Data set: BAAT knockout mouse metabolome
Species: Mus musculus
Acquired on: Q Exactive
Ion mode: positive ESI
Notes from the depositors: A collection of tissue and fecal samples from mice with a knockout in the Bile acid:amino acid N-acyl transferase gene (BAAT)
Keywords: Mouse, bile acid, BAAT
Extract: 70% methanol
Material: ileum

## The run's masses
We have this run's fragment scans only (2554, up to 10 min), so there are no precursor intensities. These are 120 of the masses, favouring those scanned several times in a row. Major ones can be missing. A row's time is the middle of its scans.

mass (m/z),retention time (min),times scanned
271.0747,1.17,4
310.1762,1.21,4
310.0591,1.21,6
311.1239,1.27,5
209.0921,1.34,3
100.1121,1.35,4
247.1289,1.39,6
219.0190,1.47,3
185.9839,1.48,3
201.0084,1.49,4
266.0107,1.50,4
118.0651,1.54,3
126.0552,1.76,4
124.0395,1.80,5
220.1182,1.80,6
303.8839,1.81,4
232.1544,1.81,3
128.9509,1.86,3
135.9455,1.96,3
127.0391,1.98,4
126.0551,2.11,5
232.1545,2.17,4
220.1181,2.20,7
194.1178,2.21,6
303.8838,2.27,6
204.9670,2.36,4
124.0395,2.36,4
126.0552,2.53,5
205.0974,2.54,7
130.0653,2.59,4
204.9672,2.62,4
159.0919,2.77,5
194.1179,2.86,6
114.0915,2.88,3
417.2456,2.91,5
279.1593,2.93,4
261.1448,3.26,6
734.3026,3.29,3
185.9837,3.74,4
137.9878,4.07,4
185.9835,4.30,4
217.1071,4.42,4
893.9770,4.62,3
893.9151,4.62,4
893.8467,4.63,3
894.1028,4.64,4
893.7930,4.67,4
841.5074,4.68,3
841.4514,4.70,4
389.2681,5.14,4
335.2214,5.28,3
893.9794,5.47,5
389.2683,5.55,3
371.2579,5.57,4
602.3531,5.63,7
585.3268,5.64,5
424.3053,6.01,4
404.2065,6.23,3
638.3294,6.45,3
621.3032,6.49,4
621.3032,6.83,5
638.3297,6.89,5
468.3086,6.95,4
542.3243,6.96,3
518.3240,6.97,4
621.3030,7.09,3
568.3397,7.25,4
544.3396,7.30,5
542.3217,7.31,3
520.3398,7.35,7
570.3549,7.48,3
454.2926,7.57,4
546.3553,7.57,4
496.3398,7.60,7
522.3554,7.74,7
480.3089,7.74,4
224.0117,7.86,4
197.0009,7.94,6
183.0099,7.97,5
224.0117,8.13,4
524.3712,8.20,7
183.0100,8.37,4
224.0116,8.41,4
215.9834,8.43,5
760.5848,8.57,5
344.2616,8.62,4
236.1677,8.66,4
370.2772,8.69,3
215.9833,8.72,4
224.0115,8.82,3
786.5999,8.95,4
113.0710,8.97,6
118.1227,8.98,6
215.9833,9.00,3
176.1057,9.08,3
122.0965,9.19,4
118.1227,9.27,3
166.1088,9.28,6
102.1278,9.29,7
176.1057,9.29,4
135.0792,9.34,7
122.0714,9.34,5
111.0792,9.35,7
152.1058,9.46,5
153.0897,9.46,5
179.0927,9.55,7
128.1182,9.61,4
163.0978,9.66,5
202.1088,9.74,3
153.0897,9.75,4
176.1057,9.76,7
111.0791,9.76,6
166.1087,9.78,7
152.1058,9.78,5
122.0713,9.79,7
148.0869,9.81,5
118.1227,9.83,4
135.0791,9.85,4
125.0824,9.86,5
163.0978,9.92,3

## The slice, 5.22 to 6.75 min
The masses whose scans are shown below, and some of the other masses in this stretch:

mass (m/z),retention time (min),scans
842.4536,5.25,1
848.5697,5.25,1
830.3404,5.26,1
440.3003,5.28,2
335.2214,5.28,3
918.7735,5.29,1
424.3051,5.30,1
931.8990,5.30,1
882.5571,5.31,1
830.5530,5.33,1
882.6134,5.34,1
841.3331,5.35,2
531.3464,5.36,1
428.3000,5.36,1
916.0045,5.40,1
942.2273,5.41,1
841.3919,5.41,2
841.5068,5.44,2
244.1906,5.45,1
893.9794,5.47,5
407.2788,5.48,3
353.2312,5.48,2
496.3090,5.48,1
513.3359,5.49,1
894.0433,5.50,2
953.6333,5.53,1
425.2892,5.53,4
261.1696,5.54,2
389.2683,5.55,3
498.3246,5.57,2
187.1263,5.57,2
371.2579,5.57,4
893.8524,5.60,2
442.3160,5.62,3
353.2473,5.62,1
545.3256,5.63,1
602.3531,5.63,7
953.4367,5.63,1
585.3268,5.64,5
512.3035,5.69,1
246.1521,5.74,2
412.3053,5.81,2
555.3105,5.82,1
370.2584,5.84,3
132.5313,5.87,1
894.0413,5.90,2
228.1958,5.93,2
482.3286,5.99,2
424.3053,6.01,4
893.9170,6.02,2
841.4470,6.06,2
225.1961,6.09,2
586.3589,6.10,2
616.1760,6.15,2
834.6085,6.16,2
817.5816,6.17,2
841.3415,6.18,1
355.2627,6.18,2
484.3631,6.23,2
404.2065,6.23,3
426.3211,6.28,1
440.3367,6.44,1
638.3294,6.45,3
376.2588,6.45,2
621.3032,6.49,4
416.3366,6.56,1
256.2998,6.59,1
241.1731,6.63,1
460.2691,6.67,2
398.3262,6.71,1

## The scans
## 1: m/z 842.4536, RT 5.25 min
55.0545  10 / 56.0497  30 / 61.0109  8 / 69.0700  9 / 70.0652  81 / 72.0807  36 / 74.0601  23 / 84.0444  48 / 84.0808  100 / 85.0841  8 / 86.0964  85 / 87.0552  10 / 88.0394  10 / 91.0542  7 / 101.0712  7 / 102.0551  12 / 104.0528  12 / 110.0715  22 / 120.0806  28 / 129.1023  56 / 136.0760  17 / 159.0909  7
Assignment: Small ions: 136.0760 C8H10NO+, 129.1023 C6H13N2O+, 120.0806 C8H10N+, 110.0715 C5H8N3+, 102.0551 C4H8NO2+, 101.0712 C4H9N2O+, 91.0542 C7H7+, 88.0394 C3H6NO2+, 87.0552 C3H7N2O+, 86.0964 C5H12N+, 84.0808 C5H10N+, 84.0444 C4H6NO+, 74.0601 C3H8NO+, 72.0807 C4H10N+, 70.0652 C4H8N+, 69.0700 C5H9+, 56.0497 C3H6N+, 55.0545 C4H7+.

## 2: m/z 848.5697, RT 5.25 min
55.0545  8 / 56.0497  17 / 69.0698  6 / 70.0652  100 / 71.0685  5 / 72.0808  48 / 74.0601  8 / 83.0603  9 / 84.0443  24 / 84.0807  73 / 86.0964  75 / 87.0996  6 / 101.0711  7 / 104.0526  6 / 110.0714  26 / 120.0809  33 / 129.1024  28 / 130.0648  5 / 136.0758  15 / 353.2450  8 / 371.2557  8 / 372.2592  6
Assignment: Small ions: 136.0758 C8H10NO+, 130.0648 C9H8N+, 129.1024 C6H13N2O+, 120.0809 C8H10N+, 110.0714 C5H8N3+, 101.0711 C4H9N2O+, 86.0964 C5H12N+, 84.0807 C5H10N+, 84.0443 C4H6NO+, 83.0603 C4H7N2+, 74.0601 C3H8NO+, 72.0808 C4H10N+, 70.0652 C4H8N+, 69.0698 C5H9+, 56.0497 C3H6N+, 55.0545 C4H7+.

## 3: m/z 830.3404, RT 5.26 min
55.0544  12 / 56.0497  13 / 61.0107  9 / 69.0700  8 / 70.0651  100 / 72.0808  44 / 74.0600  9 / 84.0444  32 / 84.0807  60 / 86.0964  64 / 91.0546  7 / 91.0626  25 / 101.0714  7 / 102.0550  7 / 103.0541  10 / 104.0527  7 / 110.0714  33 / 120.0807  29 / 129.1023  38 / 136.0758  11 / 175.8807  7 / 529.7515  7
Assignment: Small ions: 136.0758 C8H10NO+, 129.1023 C6H13N2O+, 120.0807 C8H10N+, 110.0714 C5H8N3+, 103.0541 C8H7+, 102.0550 C4H8NO2+, 101.0714 C4H9N2O+, 91.0546 C7H7+, 86.0964 C5H12N+, 84.0807 C5H10N+, 84.0444 C4H6NO+, 74.0600 C3H8NO+, 72.0808 C4H10N+, 70.0651 C4H8N+, 69.0700 C5H9+, 56.0497 C3H6N+, 55.0544 C4H7+.

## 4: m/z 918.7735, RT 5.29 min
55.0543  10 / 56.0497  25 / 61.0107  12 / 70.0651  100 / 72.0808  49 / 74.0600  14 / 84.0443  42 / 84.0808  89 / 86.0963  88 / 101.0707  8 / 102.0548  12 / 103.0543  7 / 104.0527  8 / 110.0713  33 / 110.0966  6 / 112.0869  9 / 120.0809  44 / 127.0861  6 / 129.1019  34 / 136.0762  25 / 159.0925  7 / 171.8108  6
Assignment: Small ions: 129.1019 C6H13N2O+, 120.0809 C8H10N+, 112.0869 C5H10N3+, 110.0966 C7H12N+, 110.0713 C5H8N3+, 103.0543 C8H7+, 102.0548 C4H8NO2+, 101.0707 C4H9N2O+, 86.0963 C5H12N+, 84.0808 C5H10N+, 84.0443 C4H6NO+, 74.0600 C3H8NO+, 72.0808 C4H10N+, 70.0651 C4H8N+, 56.0497 C3H6N+, 55.0543 C4H7+.

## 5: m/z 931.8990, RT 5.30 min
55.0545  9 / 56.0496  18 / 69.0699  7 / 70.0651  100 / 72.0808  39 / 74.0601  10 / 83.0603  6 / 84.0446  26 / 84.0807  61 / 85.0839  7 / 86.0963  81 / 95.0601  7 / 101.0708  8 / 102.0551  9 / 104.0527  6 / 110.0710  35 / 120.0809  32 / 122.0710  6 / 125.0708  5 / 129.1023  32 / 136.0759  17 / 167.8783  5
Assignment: Small ions: 136.0759 C8H10NO+, 129.1023 C6H13N2O+, 125.0708 C6H9N2O+, 122.0710 C6H8N3+, 120.0809 C8H10N+, 110.0710 C5H8N3+, 102.0551 C4H8NO2+, 101.0708 C4H9N2O+, 95.0601 C5H7N2+, 86.0963 C5H12N+, 84.0807 C5H10N+, 84.0446 C4H6NO+, 83.0603 C4H7N2+, 74.0601 C3H8NO+, 72.0808 C4H10N+, 70.0651 C4H8N+, 69.0699 C5H9+, 56.0496 C3H6N+, 55.0545 C4H7+.

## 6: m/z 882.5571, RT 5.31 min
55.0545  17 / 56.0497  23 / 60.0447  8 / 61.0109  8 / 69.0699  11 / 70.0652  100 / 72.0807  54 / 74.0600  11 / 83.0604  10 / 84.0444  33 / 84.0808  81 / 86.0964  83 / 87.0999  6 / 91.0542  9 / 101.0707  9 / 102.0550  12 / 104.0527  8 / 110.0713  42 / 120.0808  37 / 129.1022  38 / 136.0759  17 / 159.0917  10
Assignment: Small ions: 159.0917 C10H11N2+, 136.0759 C8H10NO+, 129.1022 C6H13N2O+, 120.0808 C8H10N+, 110.0713 C5H8N3+, 102.0550 C4H8NO2+, 101.0707 C4H9N2O+, 91.0542 C7H7+, 86.0964 C5H12N+, 84.0808 C5H10N+, 84.0444 C4H6NO+, 83.0604 C4H7N2+, 74.0600 C3H8NO+, 72.0807 C4H10N+, 70.0652 C4H8N+, 69.0699 C5H9+, 60.0447 C2H6NO+, 56.0497 C3H6N+, 55.0545 C4H7+.

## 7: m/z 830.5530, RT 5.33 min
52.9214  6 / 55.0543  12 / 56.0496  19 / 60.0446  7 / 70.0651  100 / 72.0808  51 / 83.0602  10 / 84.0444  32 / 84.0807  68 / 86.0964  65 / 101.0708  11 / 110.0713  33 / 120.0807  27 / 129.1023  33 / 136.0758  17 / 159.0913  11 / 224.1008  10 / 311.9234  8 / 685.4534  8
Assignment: Small ions: 159.0913 C10H11N2+, 136.0758 C8H10NO+, 129.1023 C6H13N2O+, 120.0807 C8H10N+, 110.0713 C5H8N3+, 101.0708 C4H9N2O+, 86.0964 C5H12N+, 84.0807 C5H10N+, 84.0444 C4H6NO+, 83.0602 C4H7N2+, 72.0808 C4H10N+, 70.0651 C4H8N+, 60.0446 C2H6NO+, 56.0496 C3H6N+, 55.0543 C4H7+.

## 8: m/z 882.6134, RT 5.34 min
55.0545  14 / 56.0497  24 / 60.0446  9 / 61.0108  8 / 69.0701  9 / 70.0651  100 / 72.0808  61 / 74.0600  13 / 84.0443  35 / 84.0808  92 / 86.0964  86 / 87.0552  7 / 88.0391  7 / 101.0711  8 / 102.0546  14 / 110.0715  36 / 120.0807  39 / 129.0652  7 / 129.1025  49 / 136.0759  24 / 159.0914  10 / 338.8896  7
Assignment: Small ions: 159.0914 C10H11N2+, 136.0759 C8H10NO+, 129.1025 C6H13N2O+, 120.0807 C8H10N+, 110.0715 C5H8N3+, 102.0546 C4H8NO2+, 101.0711 C4H9N2O+, 88.0391 C3H6NO2+, 87.0552 C3H7N2O+, 86.0964 C5H12N+, 84.0808 C5H10N+, 84.0443 C4H6NO+, 74.0600 C3H8NO+, 72.0808 C4H10N+, 70.0651 C4H8N+, 69.0701 C5H9+, 60.0446 C2H6NO+, 56.0497 C3H6N+, 55.0545 C4H7+.

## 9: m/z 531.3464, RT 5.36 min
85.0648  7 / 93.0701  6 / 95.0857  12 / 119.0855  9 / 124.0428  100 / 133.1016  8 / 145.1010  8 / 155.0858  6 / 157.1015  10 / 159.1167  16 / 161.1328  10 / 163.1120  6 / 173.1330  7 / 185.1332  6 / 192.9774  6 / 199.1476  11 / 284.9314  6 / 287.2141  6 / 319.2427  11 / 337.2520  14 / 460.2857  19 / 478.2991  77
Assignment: Likely formula C27H47NO6S ([M+NH4]+, ion C27H51N2O6S+). Likely class: Steroids and steroid derivatives.
Structure candidates for C27H47NO6S [M+NH4]+, most likely first:
- 0.18 CC(CCC(=O)NCCS(C)(=O)=O)C1CCC2C3C(O)CC4CC(O)CCC4(C)C3CC(O)C12C
- 0.18 CC(CCC(=O)NCCS(C)(=O)=O)C1CCC2C3C(O)C(O)C4CC(O)CCC4(C)C3CCC12C (in silico)
- 0.64 not listed
Peaks:
- 85.0648 = C5H9O+
- 93.0701 = C7H9+
- 95.0857 = C7H11+
- 119.0855 = C9H11+
- 124.0428 = C3H10NO2S+
- 133.1016 = C10H13+
- 145.1010 = C11H13+
- 155.0858 = C12H11+
- 157.1015 = C12H13+
- 159.1167 = C12H15+
- 161.1328 = C12H17+
- 163.1120 = C11H15O+
- 173.1330 = C13H17+
- 185.1332 = C14H17+
- 199.1476 = C15H19+
- 319.2427 = C24H31+
- 478.2991 = C27H44NO4S+

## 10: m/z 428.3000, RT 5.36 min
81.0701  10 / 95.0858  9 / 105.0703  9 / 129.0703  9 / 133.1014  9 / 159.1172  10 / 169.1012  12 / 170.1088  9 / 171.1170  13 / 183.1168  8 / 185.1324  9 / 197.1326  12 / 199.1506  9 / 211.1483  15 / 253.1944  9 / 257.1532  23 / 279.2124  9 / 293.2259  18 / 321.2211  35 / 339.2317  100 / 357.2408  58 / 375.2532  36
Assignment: Likely formula C23H38O6 ([M+NH4]+, ion C23H42NO6+). Likely class: Steroids and steroid derivatives.
Peaks:
- 81.0701 = C6H9+
- 95.0858 = C7H11+
- 105.0703 = C8H9+
- 129.0703 = C10H9+
- 133.1014 = C10H13+
- 159.1172 = C12H15+
- 169.1012 = C13H13+
- 171.1170 = C13H15+
- 183.1168 = C14H15+
- 185.1324 = C14H17+
- 197.1326 = C15H17+
- 211.1483 = C16H19+
- 293.2259 = C22H29+
- 339.2317 = C23H31O2+
- 375.2532 = C23H35O4+

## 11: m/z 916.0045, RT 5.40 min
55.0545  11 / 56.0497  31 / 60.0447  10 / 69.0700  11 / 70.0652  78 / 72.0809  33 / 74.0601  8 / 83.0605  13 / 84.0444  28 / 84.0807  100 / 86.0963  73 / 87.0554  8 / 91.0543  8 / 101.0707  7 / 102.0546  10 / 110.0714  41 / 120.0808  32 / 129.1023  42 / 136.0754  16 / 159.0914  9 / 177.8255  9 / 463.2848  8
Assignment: Small ions: 159.0914 C10H11N2+, 136.0754 C8H10NO+, 129.1023 C6H13N2O+, 120.0808 C8H10N+, 110.0714 C5H8N3+, 102.0546 C4H8NO2+, 101.0707 C4H9N2O+, 91.0543 C7H7+, 87.0554 C3H7N2O+, 86.0963 C5H12N+, 84.0807 C5H10N+, 84.0444 C4H6NO+, 83.0605 C4H7N2+, 74.0601 C3H8NO+, 72.0809 C4H10N+, 70.0652 C4H8N+, 69.0700 C5H9+, 60.0447 C2H6NO+, 56.0497 C3H6N+, 55.0545 C4H7+.

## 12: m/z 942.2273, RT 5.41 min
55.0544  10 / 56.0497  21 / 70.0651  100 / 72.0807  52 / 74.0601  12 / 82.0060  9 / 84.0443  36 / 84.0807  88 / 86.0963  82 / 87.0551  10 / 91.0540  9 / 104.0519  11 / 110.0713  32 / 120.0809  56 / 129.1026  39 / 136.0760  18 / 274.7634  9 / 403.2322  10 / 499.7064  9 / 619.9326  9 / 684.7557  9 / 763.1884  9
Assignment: Small ions: 136.0760 C8H10NO+, 129.1026 C6H13N2O+, 120.0809 C8H10N+, 110.0713 C5H8N3+, 91.0540 C7H7+, 87.0551 C3H7N2O+, 86.0963 C5H12N+, 84.0807 C5H10N+, 84.0443 C4H6NO+, 74.0601 C3H8NO+, 72.0807 C4H10N+, 70.0651 C4H8N+, 56.0497 C3H6N+, 55.0544 C4H7+.

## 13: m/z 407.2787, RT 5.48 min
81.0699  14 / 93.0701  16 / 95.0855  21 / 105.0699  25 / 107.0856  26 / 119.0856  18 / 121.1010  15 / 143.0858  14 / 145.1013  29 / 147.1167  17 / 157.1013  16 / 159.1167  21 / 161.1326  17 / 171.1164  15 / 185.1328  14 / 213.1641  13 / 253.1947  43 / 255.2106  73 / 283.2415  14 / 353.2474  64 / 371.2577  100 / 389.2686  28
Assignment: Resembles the [M+H-H2O]+ spectrum of cholic acid (CC(CCC(=O)O)C1CCC2C3C(O)CC4CC(O)CCC4(C)C3CC(O)C12C, m/z 391.2843); the precursor differs by +O. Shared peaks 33, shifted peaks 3. Ion formula C24H39O5+. Suggests an extra oxygen (hydroxylated or oxidized form). The scaffold is a hypothesis.
Peaks:
- 81.0699 = C6H9+
- 93.0701 = C7H9+
- 95.0855 = C7H11+
- 105.0699 = C8H9+
- 107.0856 = C8H11+
- 119.0856 = C9H11+
- 121.1010 = C9H13+
- 143.0858 = C11H11+
- 145.1013 = C11H13+
- 147.1167 = C11H15+
- 157.1013 = C12H13+
- 159.1167 = C12H15+
- 161.1326 = C12H17+
- 171.1164 = C13H15+
- 185.1328 = C14H17+
- 213.1641 = C16H21+
- 353.2474 = C24H33O2+
- 371.2577 = C24H35O3+
- 389.2686 = C24H37O4+

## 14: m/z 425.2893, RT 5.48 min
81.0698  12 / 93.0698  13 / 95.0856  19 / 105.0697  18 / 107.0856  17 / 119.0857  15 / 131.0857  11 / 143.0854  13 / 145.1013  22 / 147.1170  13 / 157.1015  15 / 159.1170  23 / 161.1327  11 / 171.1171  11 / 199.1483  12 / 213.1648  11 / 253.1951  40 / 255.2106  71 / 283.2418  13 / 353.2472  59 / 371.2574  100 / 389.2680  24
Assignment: Likely formula C24H40O6 ([M+H]+, ion C24H41O6+). Likely class: Steroids and steroid derivatives.
Peaks:
- 81.0698 = C6H9+
- 93.0698 = C7H9+
- 95.0856 = C7H11+
- 105.0697 = C8H9+
- 107.0856 = C8H11+
- 119.0857 = C9H11+
- 131.0857 = C10H11+
- 143.0854 = C11H11+
- 145.1013 = C11H13+
- 147.1170 = C11H15+
- 157.1015 = C12H13+
- 159.1170 = C12H15+
- 161.1327 = C12H17+
- 171.1171 = C13H15+
- 199.1483 = C15H19+
- 213.1648 = C16H21+
- 283.2418 = C21H31+
- 353.2472 = C24H33O2+
- 371.2574 = C24H35O3+
- 389.2680 = C24H37O4+

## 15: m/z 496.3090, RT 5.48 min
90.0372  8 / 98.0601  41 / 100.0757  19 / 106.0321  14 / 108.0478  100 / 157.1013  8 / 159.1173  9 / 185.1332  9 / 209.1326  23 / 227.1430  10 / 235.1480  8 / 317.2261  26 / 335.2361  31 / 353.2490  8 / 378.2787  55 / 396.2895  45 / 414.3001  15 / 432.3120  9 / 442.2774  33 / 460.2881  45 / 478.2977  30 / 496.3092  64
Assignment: Ion formula C27H46NO5S+; adduct and structure open.
Peaks:
- 90.0372 = C3H8NS+
- 98.0601 = C5H8NO+
- 100.0757 = C5H10NO+
- 106.0321 = C3H8NOS+
- 108.0478 = C3H10NOS+
- 157.1013 = C12H13+
- 159.1173 = C12H15+
- 185.1332 = C14H17+
- 209.1326 = C16H17+
- 227.1430 = C16H19O+
- 235.1480 = C18H19+
- 317.2261 = C24H29+
- 335.2361 = C24H31O+
- 378.2787 = C26H36NO+
- 396.2895 = C26H38NO2+
- 414.3001 = C26H40NO3+
- 432.3120 = C26H42NO4+
- 442.2774 = C27H40NO2S+
- 460.2881 = C27H42NO3S+
- 478.2977 = C27H44NO4S+
- 496.3092 = C27H46NO5S+ precursor

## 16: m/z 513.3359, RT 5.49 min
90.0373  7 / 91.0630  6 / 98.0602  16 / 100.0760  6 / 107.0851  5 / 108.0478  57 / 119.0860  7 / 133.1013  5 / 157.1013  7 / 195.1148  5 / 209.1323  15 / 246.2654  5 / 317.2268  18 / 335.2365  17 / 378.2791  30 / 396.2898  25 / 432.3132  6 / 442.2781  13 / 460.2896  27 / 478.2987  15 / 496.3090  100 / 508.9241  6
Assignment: Likely CC(CCC(=O)NCCS(C)=O)C1CCC2C3C(=O)CC4CC(O)CCC4(C)C3CC(O)C12C (C27H45NO5S, [M+NH4]+). Likely class: Steroids and steroid derivatives.
Structure candidates for C27H45NO5S [M+NH4]+, most likely first:
- 0.71 CC(CCC(=O)NCCS(C)=O)C1CCC2C3C(=O)CC4CC(O)CCC4(C)C3CC(O)C12C
- 0.29 not listed
Peaks:
- 90.0373 = C3H8NS+
- 98.0602 = C5H8NO+
- 100.0760 = C5H10NO+
- 107.0851 = C8H11+
- 108.0478 = C3H10NOS+
- 119.0860 = C9H11+
- 133.1013 = C10H13+
- 157.1013 = C12H13+
- 378.2791 = C26H36NO+
- 396.2898 = C26H38NO2+
- 432.3132 = C23H46NO4S+
- 442.2781 = C27H40NO2S+
- 478.2987 = C27H44NO4S+
- 496.3090 = C27H46NO5S+

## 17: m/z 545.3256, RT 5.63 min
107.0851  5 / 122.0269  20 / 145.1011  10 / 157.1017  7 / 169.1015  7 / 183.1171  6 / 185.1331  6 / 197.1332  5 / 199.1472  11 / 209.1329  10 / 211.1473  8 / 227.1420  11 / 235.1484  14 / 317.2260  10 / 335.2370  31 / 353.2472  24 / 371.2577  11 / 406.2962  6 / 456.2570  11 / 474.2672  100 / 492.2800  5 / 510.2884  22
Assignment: Likely formula C27H45NO7S ([M+NH4]+, ion C27H49N2O7S+). Likely class: Steroids and steroid derivatives.
Structure candidates for C27H45NO7S [M+NH4]+, most likely first:
- 0.08 CC(CCC(=O)NC(CS)C(=O)O)C1CCC2C3C(O)C(O)C4CC(O)CCC4(C)C3CC(O)C12C (in silico)
- 0.03 CC(CCC(=O)NC(CS)C(=O)O)C1CCC2C3C(O)CC4CC(O)CCC4(C)C3(O)CC(O)C12C (in silico)
- 0.03 CC(CCC(=O)NC(CS)C(=O)O)C1CCC2C3C(O)CC4CC(O)CCC4(C)C3CC(O)C12CO (in silico)
- 0.86 not listed
Peaks:
- 107.0851 = C8H11+
- 122.0269 = C3H8NO2S+
- 145.1011 = C11H13+
- 157.1017 = C12H13+
- 169.1015 = C13H13+
- 183.1171 = C14H15+
- 185.1331 = C14H17+
- 197.1332 = C15H17+
- 199.1472 = C15H19+
- 209.1329 = C16H17+
- 211.1473 = C16H19+
- 371.2577 = C24H35O3+
- 406.2962 = C24H40NO4+
- 456.2570 = C27H38NO3S+
- 474.2672 = C27H40NO4S+
- 510.2884 = C27H44NO6S+

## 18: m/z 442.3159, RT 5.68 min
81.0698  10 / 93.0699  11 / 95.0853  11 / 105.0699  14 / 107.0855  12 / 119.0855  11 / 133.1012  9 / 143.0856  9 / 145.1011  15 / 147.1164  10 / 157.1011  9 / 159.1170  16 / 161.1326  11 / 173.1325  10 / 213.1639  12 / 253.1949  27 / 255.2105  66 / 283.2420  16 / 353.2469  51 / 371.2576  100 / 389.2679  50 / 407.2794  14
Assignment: Likely formula C24H40O6 ([M+NH4]+, ion C24H44NO6+).
Structure candidates for C24H40O6 [M+NH4]+, most likely first:
- 0.05 1b,3a,7b-Trihydroxy-5b-cholanoic acid, CC12CCC3C(C(O)CC4CC(O)CC(O)C43C)C1CCC2C(O)CCCC(=O)O
- 0.04 CC(CC(O)C(=O)O)C1CC(O)C2C3C(O)CC4CC(O)CCC4(C)C3CCC12C
- 0.03 CC(C(O)CC(=O)O)C1CCC2C3C(O)CC4CC(O)CCC4(C)C3CC(O)C12C
- 0.88 not listed
Peaks:
- 81.0698 = C6H9+
- 93.0699 = C7H9+
- 95.0853 = C7H11+
- 105.0699 = C8H9+
- 107.0855 = C8H11+
- 119.0855 = C9H11+
- 133.1012 = C10H13+
- 143.0856 = C11H11+
- 145.1011 = C11H13+
- 147.1164 = C11H15+
- 157.1011 = C12H13+
- 159.1170 = C12H15+
- 161.1326 = C12H17+
- 173.1325 = C13H17+
- 213.1639 = C16H21+
- 283.2420 = C21H31+
- 353.2469 = C24H33O2+
- 371.2576 = C24H35O3+
- 389.2679 = C24H37O4+
- 407.2794 = C24H39O5+

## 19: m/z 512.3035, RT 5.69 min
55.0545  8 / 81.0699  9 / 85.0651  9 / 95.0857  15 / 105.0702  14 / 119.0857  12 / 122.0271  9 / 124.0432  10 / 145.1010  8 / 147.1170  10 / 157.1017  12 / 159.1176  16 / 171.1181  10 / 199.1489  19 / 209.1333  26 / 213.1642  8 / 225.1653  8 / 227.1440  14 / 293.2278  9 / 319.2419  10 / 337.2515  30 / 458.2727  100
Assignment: Ion formula C27H46NO6S+; adduct and structure open. Likely class: Steroids and steroid derivatives.
Peaks:
- 55.0545 = C4H7+
- 81.0699 = C6H9+
- 85.0651 = C5H9O+
- 95.0857 = C7H11+
- 105.0702 = C8H9+
- 119.0857 = C9H11+
- 122.0271 = C3H8NO2S+
- 124.0432 = C3H10NO2S+
- 145.1010 = C11H13+
- 147.1170 = C11H15+
- 157.1017 = C12H13+
- 159.1176 = C12H15+
- 199.1489 = C15H19+
- 209.1333 = C16H17+
- 213.1642 = C16H21+
- 227.1440 = C16H19O+
- 319.2419 = C24H31+
- 458.2727 = C27H40NO3S+

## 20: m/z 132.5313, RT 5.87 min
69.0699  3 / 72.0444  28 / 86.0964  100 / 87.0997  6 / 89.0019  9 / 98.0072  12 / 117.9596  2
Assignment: No confident match or formula.

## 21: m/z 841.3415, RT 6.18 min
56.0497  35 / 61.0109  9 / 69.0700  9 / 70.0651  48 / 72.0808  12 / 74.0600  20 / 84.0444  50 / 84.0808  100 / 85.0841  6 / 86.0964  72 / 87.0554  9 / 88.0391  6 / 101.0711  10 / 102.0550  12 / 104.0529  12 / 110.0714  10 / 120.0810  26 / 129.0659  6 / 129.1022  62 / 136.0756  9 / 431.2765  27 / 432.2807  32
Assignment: Small ions: 136.0756 C8H10NO+, 129.1022 C6H13N2O+, 129.0659 C5H9N2O2+, 120.0810 C8H10N+, 110.0714 C5H8N3+, 102.0550 C4H8NO2+, 101.0711 C4H9N2O+, 88.0391 C3H6NO2+, 87.0554 C3H7N2O+, 86.0964 C5H12N+, 84.0808 C5H10N+, 84.0444 C4H6NO+, 74.0600 C3H8NO+, 72.0808 C4H10N+, 70.0651 C4H8N+, 69.0700 C5H9+, 56.0497 C3H6N+.

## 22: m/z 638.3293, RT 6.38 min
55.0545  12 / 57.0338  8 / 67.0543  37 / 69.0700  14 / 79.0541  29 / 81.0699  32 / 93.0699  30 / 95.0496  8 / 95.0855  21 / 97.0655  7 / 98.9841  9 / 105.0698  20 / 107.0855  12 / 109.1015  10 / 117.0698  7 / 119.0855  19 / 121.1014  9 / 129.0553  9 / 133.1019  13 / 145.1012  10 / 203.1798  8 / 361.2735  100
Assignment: Likely the lipid LPI 20:4 (C29H49O12P, [M+NH4]+).
Peaks:
- 55.0545 = C4H7+
- 57.0338 = C3H5O+
- 67.0543 = C5H7+
- 69.0700 = C5H9+
- 79.0541 = C6H7+
- 81.0699 = C6H9+
- 93.0699 = C7H9+
- 95.0496 = C6H7O+
- 95.0855 = C7H11+
- 97.0655 = C6H9O+
- 98.9841 = H4O4P+
- 105.0698 = C8H9+
- 107.0855 = C8H11+
- 109.1015 = C8H13+
- 117.0698 = C9H9+
- 119.0855 = C9H11+
- 121.1014 = C9H13+
- 129.0553 = C6H9O3+
- 133.1019 = C10H13+
- 145.1012 = C11H13+
- 203.1798 = C15H23+
- 361.2735 = C23H37O3+

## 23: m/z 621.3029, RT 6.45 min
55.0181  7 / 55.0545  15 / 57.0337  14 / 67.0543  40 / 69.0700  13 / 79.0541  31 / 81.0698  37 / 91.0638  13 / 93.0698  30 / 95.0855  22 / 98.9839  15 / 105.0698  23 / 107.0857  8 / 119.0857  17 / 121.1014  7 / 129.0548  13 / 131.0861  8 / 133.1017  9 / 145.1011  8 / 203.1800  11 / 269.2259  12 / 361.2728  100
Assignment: Comes out with scan 22, and together they fit one molecule, C29H49O12P, as [M+NH4]+ there and [M+H]+ here. Likely the lipid LPI 20:4 (C29H49O12P, [M+H]+).
Peaks:
- 55.0181 = C3H3O+
- 55.0545 = C4H7+
- 57.0337 = C3H5O+
- 67.0543 = C5H7+
- 69.0700 = C5H9+
- 79.0541 = C6H7+
- 81.0698 = C6H9+
- 93.0698 = C7H9+
- 95.0855 = C7H11+
- 98.9839 = H4O4P+
- 105.0698 = C8H9+
- 107.0857 = C8H11+
- 119.0857 = C9H11+
- 121.1014 = C9H13+
- 129.0548 = C6H9O3+
- 131.0861 = C10H11+
- 133.1017 = C10H13+
- 145.1011 = C11H13+
- 203.1800 = C15H23+
- 269.2259 = C20H29+
- 361.2728 = C23H37O3+

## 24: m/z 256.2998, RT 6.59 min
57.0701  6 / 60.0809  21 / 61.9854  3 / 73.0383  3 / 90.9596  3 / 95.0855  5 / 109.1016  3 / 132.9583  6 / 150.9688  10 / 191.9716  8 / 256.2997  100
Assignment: Ion formula C17H38N+; adduct and structure open.

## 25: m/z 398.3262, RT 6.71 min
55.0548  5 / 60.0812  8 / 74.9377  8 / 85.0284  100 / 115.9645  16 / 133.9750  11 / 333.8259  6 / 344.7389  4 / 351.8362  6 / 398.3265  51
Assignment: Ion formula C23H44NO4+; adduct and structure open. Likely class: Fatty Acyls. This scan alone may not settle the call.
Peaks:
- 55.0548 = C4H7+
- 60.0812 = C3H10N+
- 85.0284 = C4H5O2+
- 398.3265 = C23H44NO4+ precursor

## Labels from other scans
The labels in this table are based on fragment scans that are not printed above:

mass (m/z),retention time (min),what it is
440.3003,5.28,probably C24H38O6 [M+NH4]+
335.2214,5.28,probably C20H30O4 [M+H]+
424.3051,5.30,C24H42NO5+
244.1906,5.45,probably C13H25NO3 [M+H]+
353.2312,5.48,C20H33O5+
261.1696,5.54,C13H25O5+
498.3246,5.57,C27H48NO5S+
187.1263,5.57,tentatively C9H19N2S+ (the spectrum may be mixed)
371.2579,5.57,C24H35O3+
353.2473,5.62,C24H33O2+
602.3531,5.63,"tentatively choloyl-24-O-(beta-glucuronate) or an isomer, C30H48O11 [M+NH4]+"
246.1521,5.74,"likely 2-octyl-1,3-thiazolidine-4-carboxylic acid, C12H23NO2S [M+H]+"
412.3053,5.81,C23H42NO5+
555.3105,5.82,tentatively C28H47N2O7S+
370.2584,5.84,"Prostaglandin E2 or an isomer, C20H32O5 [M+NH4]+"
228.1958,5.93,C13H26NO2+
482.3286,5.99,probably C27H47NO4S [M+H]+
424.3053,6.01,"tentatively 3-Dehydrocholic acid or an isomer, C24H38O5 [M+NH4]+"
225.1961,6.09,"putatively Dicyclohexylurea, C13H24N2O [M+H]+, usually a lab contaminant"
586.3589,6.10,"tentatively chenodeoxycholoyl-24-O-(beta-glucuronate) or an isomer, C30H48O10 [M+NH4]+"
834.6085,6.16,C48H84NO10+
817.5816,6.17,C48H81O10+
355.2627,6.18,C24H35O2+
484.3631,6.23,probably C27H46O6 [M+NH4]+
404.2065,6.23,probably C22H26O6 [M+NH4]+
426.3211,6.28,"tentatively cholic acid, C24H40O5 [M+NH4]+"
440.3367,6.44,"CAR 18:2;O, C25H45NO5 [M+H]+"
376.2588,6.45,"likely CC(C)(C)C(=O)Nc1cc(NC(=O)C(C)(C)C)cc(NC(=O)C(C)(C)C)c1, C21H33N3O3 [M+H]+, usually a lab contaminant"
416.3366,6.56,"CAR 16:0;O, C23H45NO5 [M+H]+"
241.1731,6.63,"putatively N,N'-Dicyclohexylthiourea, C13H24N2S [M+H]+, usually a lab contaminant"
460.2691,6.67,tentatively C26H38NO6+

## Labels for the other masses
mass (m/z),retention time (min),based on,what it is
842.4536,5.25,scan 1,unlabelled
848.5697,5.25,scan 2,unlabelled
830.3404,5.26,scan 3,unlabelled
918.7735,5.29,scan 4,unlabelled
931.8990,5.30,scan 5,unlabelled
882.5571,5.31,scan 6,unlabelled
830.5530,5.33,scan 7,unlabelled
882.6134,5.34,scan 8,unlabelled
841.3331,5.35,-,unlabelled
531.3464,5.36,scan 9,probably C27H47NO6S [M+NH4]+
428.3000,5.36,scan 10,probably C23H38O6 [M+NH4]+
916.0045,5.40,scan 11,unlabelled
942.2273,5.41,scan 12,unlabelled
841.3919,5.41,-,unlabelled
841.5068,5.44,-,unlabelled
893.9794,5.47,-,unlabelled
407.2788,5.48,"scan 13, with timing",probably [M+H-H2O]+ of the molecule that gives 425.2892 (C24H40O6)
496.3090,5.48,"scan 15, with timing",probably [M+H]+ of the molecule that gives 513.3359 (C27H45NO5S)
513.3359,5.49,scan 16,"likely CC(CCC(=O)NCCS(C)=O)C1CCC2C3C(=O)CC4CC(O)CCC4(C)C3CC(O)C12C, C27H45NO5S [M+NH4]+"
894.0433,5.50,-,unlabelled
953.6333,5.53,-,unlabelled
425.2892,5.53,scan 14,probably C24H40O6 [M+H]+
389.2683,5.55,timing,probably [M+H-2H2O]+ of the molecule that gives 425.2892 (C24H40O6)
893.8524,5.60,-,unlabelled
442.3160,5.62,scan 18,probably C24H40O6 [M+NH4]+
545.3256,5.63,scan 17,probably C27H45NO7S [M+NH4]+
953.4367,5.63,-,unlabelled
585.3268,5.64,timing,probably [M+H]+ of the molecule that gives 602.3531 (tentatively choloyl-24-O-(beta-glucuronate) or an isomer)
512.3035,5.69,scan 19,C27H46NO6S+
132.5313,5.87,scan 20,unlabelled
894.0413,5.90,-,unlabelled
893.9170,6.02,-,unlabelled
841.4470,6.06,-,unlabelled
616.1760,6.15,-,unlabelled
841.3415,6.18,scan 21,unlabelled
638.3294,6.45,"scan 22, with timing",probably [M+NH4]+ of the molecule that gives 621.3032 (likely LPI 20:4)
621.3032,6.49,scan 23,"likely LPI 20:4, C29H49O12P [M+H]+"
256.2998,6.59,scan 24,probably C17H38N+
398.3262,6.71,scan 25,probably C23H44NO4+

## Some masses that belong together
- At 5.49 min, 2 masses probably come from one molecule, likely CC(CCC(=O)NCCS(C)=O)C1CCC2C3C(=O)CC4CC(O)CCC4(C)C3CC(O)C12C (C27H45NO5S): 513.3359 [M+NH4]+ and 496.3090 [M+H]+.
- At 5.53 min, 3 masses probably come from one molecule, C24H40O6: 425.2892 [M+H]+, 407.2788 [M+H-H2O]+ and 389.2683 [M+H-2H2O]+.
- At 5.63 min, 2 masses probably come from one molecule, tentatively choloyl-24-O-(beta-glucuronate) or an isomer (C30H48O11): 602.3531 [M+NH4]+ and 585.3268 [M+H]+.
- At 6.49 min, 2 masses probably come from one molecule, likely LPI 20:4 (C29H49O12P): 621.3032 [M+H]+ and 638.3294 [M+NH4]+.